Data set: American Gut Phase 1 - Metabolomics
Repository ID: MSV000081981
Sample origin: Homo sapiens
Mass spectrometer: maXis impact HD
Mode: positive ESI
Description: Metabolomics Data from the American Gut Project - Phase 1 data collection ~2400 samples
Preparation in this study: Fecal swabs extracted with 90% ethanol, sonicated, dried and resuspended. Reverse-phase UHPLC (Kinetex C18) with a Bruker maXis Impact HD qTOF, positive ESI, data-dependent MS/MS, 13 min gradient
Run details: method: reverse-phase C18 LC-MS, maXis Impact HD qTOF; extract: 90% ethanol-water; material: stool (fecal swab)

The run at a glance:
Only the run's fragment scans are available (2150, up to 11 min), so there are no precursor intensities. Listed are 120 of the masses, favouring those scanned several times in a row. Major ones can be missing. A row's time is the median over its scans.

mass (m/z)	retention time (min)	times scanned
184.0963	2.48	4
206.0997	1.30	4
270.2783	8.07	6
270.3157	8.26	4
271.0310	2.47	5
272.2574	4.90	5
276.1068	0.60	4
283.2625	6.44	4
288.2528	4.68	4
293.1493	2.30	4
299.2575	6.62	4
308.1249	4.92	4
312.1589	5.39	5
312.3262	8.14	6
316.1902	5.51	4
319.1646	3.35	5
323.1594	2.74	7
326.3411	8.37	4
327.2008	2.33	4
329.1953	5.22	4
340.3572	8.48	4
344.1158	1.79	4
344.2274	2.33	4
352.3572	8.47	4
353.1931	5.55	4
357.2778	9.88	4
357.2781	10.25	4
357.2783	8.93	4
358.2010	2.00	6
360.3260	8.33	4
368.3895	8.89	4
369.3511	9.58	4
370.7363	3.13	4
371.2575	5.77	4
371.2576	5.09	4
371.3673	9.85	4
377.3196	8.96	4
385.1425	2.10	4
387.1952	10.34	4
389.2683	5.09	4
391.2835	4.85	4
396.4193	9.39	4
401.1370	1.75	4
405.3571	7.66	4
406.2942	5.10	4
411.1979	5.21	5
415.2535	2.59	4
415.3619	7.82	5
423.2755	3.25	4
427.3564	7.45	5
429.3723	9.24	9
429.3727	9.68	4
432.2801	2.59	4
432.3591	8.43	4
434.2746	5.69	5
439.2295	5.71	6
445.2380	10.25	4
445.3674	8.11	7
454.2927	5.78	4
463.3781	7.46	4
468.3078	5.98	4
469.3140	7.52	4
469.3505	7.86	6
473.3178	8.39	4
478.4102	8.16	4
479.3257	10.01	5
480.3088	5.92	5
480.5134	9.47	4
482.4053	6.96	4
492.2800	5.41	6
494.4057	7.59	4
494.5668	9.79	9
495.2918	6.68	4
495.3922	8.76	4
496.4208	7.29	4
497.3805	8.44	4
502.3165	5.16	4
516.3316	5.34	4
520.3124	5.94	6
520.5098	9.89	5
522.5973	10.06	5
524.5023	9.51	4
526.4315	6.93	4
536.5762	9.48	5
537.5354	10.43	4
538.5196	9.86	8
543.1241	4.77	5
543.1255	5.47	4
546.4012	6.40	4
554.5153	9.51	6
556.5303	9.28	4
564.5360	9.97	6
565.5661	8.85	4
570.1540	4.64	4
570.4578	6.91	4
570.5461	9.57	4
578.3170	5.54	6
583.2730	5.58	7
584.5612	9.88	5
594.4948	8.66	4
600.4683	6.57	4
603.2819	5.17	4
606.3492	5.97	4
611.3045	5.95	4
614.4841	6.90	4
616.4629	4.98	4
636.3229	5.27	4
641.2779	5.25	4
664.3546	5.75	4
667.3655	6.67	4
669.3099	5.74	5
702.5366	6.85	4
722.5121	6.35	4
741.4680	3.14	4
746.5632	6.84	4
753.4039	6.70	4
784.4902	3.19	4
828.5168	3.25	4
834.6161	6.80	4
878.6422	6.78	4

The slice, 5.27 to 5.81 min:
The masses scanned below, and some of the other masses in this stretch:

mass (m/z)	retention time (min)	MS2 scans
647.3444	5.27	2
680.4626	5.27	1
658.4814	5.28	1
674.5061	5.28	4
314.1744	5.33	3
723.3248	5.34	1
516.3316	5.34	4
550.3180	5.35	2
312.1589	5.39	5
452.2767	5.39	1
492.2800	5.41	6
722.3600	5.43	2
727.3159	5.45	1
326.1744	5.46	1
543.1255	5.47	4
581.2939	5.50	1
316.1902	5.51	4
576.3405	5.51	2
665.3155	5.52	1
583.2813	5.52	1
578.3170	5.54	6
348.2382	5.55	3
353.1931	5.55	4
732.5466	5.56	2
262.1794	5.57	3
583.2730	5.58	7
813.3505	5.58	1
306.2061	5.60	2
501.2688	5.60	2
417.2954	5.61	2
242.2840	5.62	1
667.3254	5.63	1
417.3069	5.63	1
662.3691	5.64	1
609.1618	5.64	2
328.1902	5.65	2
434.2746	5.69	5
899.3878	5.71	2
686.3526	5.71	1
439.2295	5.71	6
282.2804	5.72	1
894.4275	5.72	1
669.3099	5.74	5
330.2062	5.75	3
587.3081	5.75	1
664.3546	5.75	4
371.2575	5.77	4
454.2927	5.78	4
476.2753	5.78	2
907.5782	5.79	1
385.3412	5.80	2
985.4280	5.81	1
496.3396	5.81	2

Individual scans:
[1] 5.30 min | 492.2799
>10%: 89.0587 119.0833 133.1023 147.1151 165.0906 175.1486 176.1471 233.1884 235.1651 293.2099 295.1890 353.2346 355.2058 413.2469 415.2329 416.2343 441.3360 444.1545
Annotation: Tentative composition C30H36F2N3O+. This scan alone may not settle the call.

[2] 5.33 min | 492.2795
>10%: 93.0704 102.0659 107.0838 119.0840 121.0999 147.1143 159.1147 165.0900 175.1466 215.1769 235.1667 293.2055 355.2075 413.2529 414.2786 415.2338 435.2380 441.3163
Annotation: Ion formula C23H42NO10+; adduct and structure open. This scan alone may not settle the call.

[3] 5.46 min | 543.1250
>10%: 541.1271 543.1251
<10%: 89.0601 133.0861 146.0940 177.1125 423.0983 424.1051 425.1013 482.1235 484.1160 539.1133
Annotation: Small ions: 89.0601 C4H9O2+.

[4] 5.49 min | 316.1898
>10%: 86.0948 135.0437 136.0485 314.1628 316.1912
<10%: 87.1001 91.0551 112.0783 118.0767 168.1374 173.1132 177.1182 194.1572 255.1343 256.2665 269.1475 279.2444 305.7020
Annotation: Ion formula C19H26NO3+; adduct and structure open.
Peak assignments: 135.0437: C8H7O2+; 168.1374: C10H18NO+; 316.1912: C19H26NO3+ (precursor)

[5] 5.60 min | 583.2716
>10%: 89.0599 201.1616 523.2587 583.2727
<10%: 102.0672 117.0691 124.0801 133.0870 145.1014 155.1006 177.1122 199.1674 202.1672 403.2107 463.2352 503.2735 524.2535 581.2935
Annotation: Tentative composition C27H44NaO12+. This scan alone may not settle the call.
Peak assignments: 89.0599: C4H9O2+; 117.0691: C9H9+; 145.1014: C11H13+; 199.1674: C12H23O2+; 524.2535: C25H41NaO10+•; 583.2727: C27H44NaO12+ (precursor)

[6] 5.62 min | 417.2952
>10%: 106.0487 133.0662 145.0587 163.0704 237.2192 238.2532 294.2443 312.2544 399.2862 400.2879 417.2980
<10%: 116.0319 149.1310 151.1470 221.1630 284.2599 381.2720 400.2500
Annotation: Tentative composition C21H41N2O6+. This scan alone may not settle the call.

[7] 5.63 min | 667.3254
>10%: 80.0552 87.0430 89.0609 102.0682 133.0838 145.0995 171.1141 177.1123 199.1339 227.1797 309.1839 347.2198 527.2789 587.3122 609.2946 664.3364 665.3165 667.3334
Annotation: Small ions: 87.0430 C4H7O2+.

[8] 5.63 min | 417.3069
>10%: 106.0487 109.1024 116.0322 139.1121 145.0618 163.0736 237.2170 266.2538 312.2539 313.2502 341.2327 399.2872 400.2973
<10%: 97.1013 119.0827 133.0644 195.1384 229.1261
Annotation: Small ions: 106.0487 C3H8NO3+, 97.1013 C7H13+.

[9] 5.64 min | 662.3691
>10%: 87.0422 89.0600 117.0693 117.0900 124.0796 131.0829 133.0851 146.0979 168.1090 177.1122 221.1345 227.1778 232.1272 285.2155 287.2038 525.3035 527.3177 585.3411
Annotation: Small ions: 117.0693 C9H9+, 89.0600 C4H9O2+. Possible markers: 89.0600 (polyethylene glycol unit).

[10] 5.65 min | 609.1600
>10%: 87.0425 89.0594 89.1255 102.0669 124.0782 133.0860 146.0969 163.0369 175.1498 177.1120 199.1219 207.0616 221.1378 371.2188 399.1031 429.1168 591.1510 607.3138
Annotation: Likely formula C31H28O13 ([M+H]+, ion C31H29O13+). This scan alone may not settle the call.
Peak assignments: 89.0594: C4H9O2+; 399.1031: C21H19O8+; 429.1168: C22H21O9+

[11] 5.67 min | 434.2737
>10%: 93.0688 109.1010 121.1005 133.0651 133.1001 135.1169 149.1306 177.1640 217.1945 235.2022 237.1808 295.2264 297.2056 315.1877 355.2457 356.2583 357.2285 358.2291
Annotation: Ion formula C21H40NO8+; adduct and structure open. This scan alone may not settle the call.
Peak assignments: 93.0688: C7H9+; 109.1010: C8H13+; 121.1005: C9H13+; 133.0651: C9H9O+; 135.1169: C10H15+; 177.1640: C13H21+; 217.1945: C16H25+; 295.2264: C18H31O3+; 297.2056: C17H29O4+; 355.2457: C20H35O5+ (loss of CH5NO3)

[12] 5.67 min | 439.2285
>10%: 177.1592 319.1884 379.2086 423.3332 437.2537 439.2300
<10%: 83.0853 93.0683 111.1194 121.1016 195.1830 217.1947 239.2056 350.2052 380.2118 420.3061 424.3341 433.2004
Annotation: Tentative composition C21H36NaO8+. This scan alone may not settle the call.

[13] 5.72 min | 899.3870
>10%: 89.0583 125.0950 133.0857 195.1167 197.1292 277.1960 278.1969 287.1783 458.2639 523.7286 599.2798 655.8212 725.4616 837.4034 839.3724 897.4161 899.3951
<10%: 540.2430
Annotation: Small ions: 89.0583 C4H9O2+. Possible markers: 89.0583 (polyethylene glycol unit).

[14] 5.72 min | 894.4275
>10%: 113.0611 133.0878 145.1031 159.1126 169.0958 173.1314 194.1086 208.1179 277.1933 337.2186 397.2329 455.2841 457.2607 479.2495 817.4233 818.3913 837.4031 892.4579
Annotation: Tentative composition C41H68NO20+. This ion alone may not settle the call.
Peak assignments: 173.1314: C13H17+; 194.1086: C15H14+•; 208.1179: C8H18NO5+; 277.1933: C21H25+; 337.2186: C16H33O7+; 397.2329: C25H33O4+; 455.2841: C21H43O10+; 457.2607: C20H41O11+; 479.2495: C25H37NO8+•; 818.3913: C39H62O18+•; 837.4031: C39H65O19+ (loss of C2H3NO)

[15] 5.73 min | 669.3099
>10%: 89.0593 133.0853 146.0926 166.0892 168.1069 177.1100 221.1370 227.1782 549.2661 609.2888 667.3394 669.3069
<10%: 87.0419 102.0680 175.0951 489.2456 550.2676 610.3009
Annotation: Tentative composition C31H50NaO14+. This scan alone may not settle the call.
Peak assignments: 89.0593: C4H9O2+; 175.0951: C8H15O4+; 227.1782: C17H23+; 489.2456: C25H38NaO8+; 669.3069: C31H50NaO14+ (precursor)

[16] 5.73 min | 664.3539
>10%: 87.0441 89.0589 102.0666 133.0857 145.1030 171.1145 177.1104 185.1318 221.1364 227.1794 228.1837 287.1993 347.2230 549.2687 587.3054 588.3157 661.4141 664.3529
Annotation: Tentative composition C31H54NO14+.
Peak assignments: 87.0441: C4H7O2+; 89.0589: C4H9O2+; 185.1318: C14H17+; 227.1794: C17H23+; 287.1993: C19H27O2+; 347.2230: C24H29NO+•; 549.2687: C29H41O10+; 587.3054: C29H47O12+ (loss of C2H7NO2); 664.3529: C31H54NO14+ (precursor)

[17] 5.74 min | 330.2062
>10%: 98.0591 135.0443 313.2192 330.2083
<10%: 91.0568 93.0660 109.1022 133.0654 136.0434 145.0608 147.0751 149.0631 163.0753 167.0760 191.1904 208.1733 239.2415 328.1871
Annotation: No annotation.

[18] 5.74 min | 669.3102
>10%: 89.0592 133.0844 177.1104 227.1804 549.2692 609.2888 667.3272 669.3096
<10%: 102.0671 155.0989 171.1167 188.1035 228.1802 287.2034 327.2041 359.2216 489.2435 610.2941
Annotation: Tentative composition C31H50NaO14+. This scan alone may not settle the call.
Peak assignments: 89.0592: C4H9O2+; 171.1167: C13H15+; 359.2216: C22H31O4+; 489.2435: C25H38NaO8+; 549.2692: C29H41O10+; 669.3096: C31H50NaO14+ (precursor)

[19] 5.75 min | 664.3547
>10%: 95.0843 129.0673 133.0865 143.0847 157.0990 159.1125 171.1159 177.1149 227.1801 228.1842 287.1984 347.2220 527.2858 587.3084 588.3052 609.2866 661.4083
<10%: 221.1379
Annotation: Tentative composition C31H54NO14+. This ion alone may not settle the call.

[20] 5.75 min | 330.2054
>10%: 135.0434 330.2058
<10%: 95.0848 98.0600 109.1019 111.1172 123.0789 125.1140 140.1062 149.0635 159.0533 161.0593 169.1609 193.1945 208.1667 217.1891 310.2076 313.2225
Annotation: Likely formula C20H27NO3 ([M+H]+, ion C20H28NO3+). Likely class: Benzodioxoles.
Possible structures for C20H27NO3 [M+H]+ (probability): Piperamide-C9:1, O=C(CCCCCCC=Cc1ccc2c(c1)OCO2)N1CCCC1 (0.29); CC(C)CNC(=O)CCC=CCCC=Cc1ccc2c(c1)OCO2 (in silico) (0.03); something else (0.68)
Peak assignments: 95.0848: C7H11+; 98.0600: C5H8NO+; 111.1172: C8H15+; 123.0789: C8H11O+; 135.0434: C8H7O2+; 140.1062: C8H14NO+; 161.0593: C10H9O2+; 193.1945: C14H25+; 330.2058: C20H28NO3+ (precursor)

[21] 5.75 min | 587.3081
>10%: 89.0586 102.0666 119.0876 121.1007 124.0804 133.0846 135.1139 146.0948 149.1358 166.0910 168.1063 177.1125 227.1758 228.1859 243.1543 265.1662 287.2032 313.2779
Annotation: Tentative composition C29H47O12+. This scan alone may not settle the call.

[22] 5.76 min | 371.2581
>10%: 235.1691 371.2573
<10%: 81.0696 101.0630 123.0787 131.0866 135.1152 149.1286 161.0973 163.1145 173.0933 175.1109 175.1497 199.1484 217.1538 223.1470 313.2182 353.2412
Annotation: Ion formula C24H35O3+; adduct and structure open.

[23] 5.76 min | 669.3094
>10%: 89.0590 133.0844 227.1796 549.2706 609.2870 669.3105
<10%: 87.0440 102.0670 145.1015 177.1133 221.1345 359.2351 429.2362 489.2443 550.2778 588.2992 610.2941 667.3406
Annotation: Tentative composition C31H50NaO14+. This scan alone may not settle the call.
Peak assignments: 87.0440: C4H7O2+; 89.0590: C4H9O2+; 227.1796: C17H23+; 359.2351: C26H31O+; 489.2443: C25H38NaO8+; 550.2778: C29H42O10+•; 669.3105: C31H50NaO14+ (precursor)

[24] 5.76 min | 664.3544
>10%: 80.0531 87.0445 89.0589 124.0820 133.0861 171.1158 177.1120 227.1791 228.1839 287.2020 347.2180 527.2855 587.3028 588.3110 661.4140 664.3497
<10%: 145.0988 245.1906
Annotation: Tentative composition C31H54NO14+. This scan alone may not settle the call.
Peak assignments: 87.0445: C4H7O2+; 89.0589: C4H9O2+; 171.1158: C13H15+; 227.1791: C17H23+; 347.2180: C21H31O4+; 587.3028: C29H47O12+ (loss of C2H7NO2); 588.3110: C29H48O12+•; 664.3497: C31H54NO14+ (precursor)

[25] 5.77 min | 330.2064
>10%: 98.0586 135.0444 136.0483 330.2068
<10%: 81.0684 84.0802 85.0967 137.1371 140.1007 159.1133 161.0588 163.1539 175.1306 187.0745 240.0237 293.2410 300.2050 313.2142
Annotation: Likely formula C20H27NO3 ([M+H]+, ion C20H28NO3+).

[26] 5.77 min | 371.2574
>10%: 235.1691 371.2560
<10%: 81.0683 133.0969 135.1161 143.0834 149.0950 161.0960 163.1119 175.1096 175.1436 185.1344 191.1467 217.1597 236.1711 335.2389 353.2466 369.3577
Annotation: Ion formula C24H35O3+; adduct and structure open.

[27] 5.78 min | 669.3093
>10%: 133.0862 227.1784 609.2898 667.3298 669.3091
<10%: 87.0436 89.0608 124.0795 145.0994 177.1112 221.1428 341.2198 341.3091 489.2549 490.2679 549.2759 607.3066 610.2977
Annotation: Tentative composition C31H50NaO14+. This scan alone may not settle the call.

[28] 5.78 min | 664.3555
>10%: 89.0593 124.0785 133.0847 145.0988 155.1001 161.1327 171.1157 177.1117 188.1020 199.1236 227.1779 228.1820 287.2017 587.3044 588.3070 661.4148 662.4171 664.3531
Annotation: Tentative composition C31H54NO14+. This scan alone may not settle the call.
Peak assignments: 89.0593: C4H9O2+; 161.1327: C12H17+; 171.1157: C13H15+; 227.1779: C17H23+; 587.3044: C29H47O12+ (loss of C2H7NO2); 664.3531: C31H54NO14+ (precursor)

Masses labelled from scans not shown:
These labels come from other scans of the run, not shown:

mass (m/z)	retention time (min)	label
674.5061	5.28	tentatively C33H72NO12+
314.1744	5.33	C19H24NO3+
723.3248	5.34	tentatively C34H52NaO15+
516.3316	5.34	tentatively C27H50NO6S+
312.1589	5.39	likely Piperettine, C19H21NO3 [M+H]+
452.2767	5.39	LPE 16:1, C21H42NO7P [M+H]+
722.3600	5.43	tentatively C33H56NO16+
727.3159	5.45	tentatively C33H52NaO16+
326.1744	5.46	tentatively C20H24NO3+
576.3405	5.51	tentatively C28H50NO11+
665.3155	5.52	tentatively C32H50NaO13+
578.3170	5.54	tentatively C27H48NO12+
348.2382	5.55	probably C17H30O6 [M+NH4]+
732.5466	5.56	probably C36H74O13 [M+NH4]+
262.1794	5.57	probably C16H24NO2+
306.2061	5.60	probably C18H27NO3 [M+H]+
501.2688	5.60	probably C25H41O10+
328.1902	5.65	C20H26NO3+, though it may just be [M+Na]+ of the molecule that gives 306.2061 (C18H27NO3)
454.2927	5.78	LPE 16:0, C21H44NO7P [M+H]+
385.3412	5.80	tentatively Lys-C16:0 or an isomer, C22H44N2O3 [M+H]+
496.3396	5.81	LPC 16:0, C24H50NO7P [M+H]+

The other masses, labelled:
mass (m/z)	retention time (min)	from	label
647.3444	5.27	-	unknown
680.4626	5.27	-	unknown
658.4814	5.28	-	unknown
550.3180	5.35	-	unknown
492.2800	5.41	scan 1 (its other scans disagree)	tentatively C30H36F2N3O+
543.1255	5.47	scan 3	unknown
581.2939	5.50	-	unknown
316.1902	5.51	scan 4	C19H26NO3+
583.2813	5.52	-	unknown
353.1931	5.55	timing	probably [M+Na]+ of the molecule that gives 348.2382 (C17H30O6)
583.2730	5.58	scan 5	tentatively C27H44NaO12+
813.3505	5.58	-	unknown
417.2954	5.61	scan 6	tentatively C21H41N2O6+
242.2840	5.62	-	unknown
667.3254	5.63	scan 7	unknown
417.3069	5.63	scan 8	unknown
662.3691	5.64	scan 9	unknown
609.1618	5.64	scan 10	probably C31H28O13 [M+H]+
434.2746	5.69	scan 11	probably C21H40NO8+
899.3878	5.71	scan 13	unknown
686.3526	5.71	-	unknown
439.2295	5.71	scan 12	tentatively C21H36NaO8+
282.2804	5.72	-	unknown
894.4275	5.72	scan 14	tentatively C41H68NO20+
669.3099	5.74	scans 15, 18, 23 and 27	tentatively C31H50NaO14+
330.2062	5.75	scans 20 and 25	probably C20H27NO3 [M+H]+
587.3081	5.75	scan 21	tentatively C29H47O12+
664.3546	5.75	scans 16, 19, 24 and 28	tentatively C31H54NO14+
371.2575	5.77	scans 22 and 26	probably C24H35O3+
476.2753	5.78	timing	probably [M+Na]+ of the molecule that gives 454.2927 (LPE 16:0)
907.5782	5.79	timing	probably [2M+H]+ of the molecule that gives 454.2927 (LPE 16:0)
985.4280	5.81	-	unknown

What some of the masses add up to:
- At 5.55 min, 2 masses probably come from one molecule, C17H30O6: 348.2382 [M+NH4]+ and 353.1931 [M+Na]+.
- At 5.78 min, 3 masses probably come from one molecule, LPE 16:0 (C21H44NO7P): 454.2927 [M+H]+, 476.2753 [M+Na]+ and 907.5782 [2M+H]+.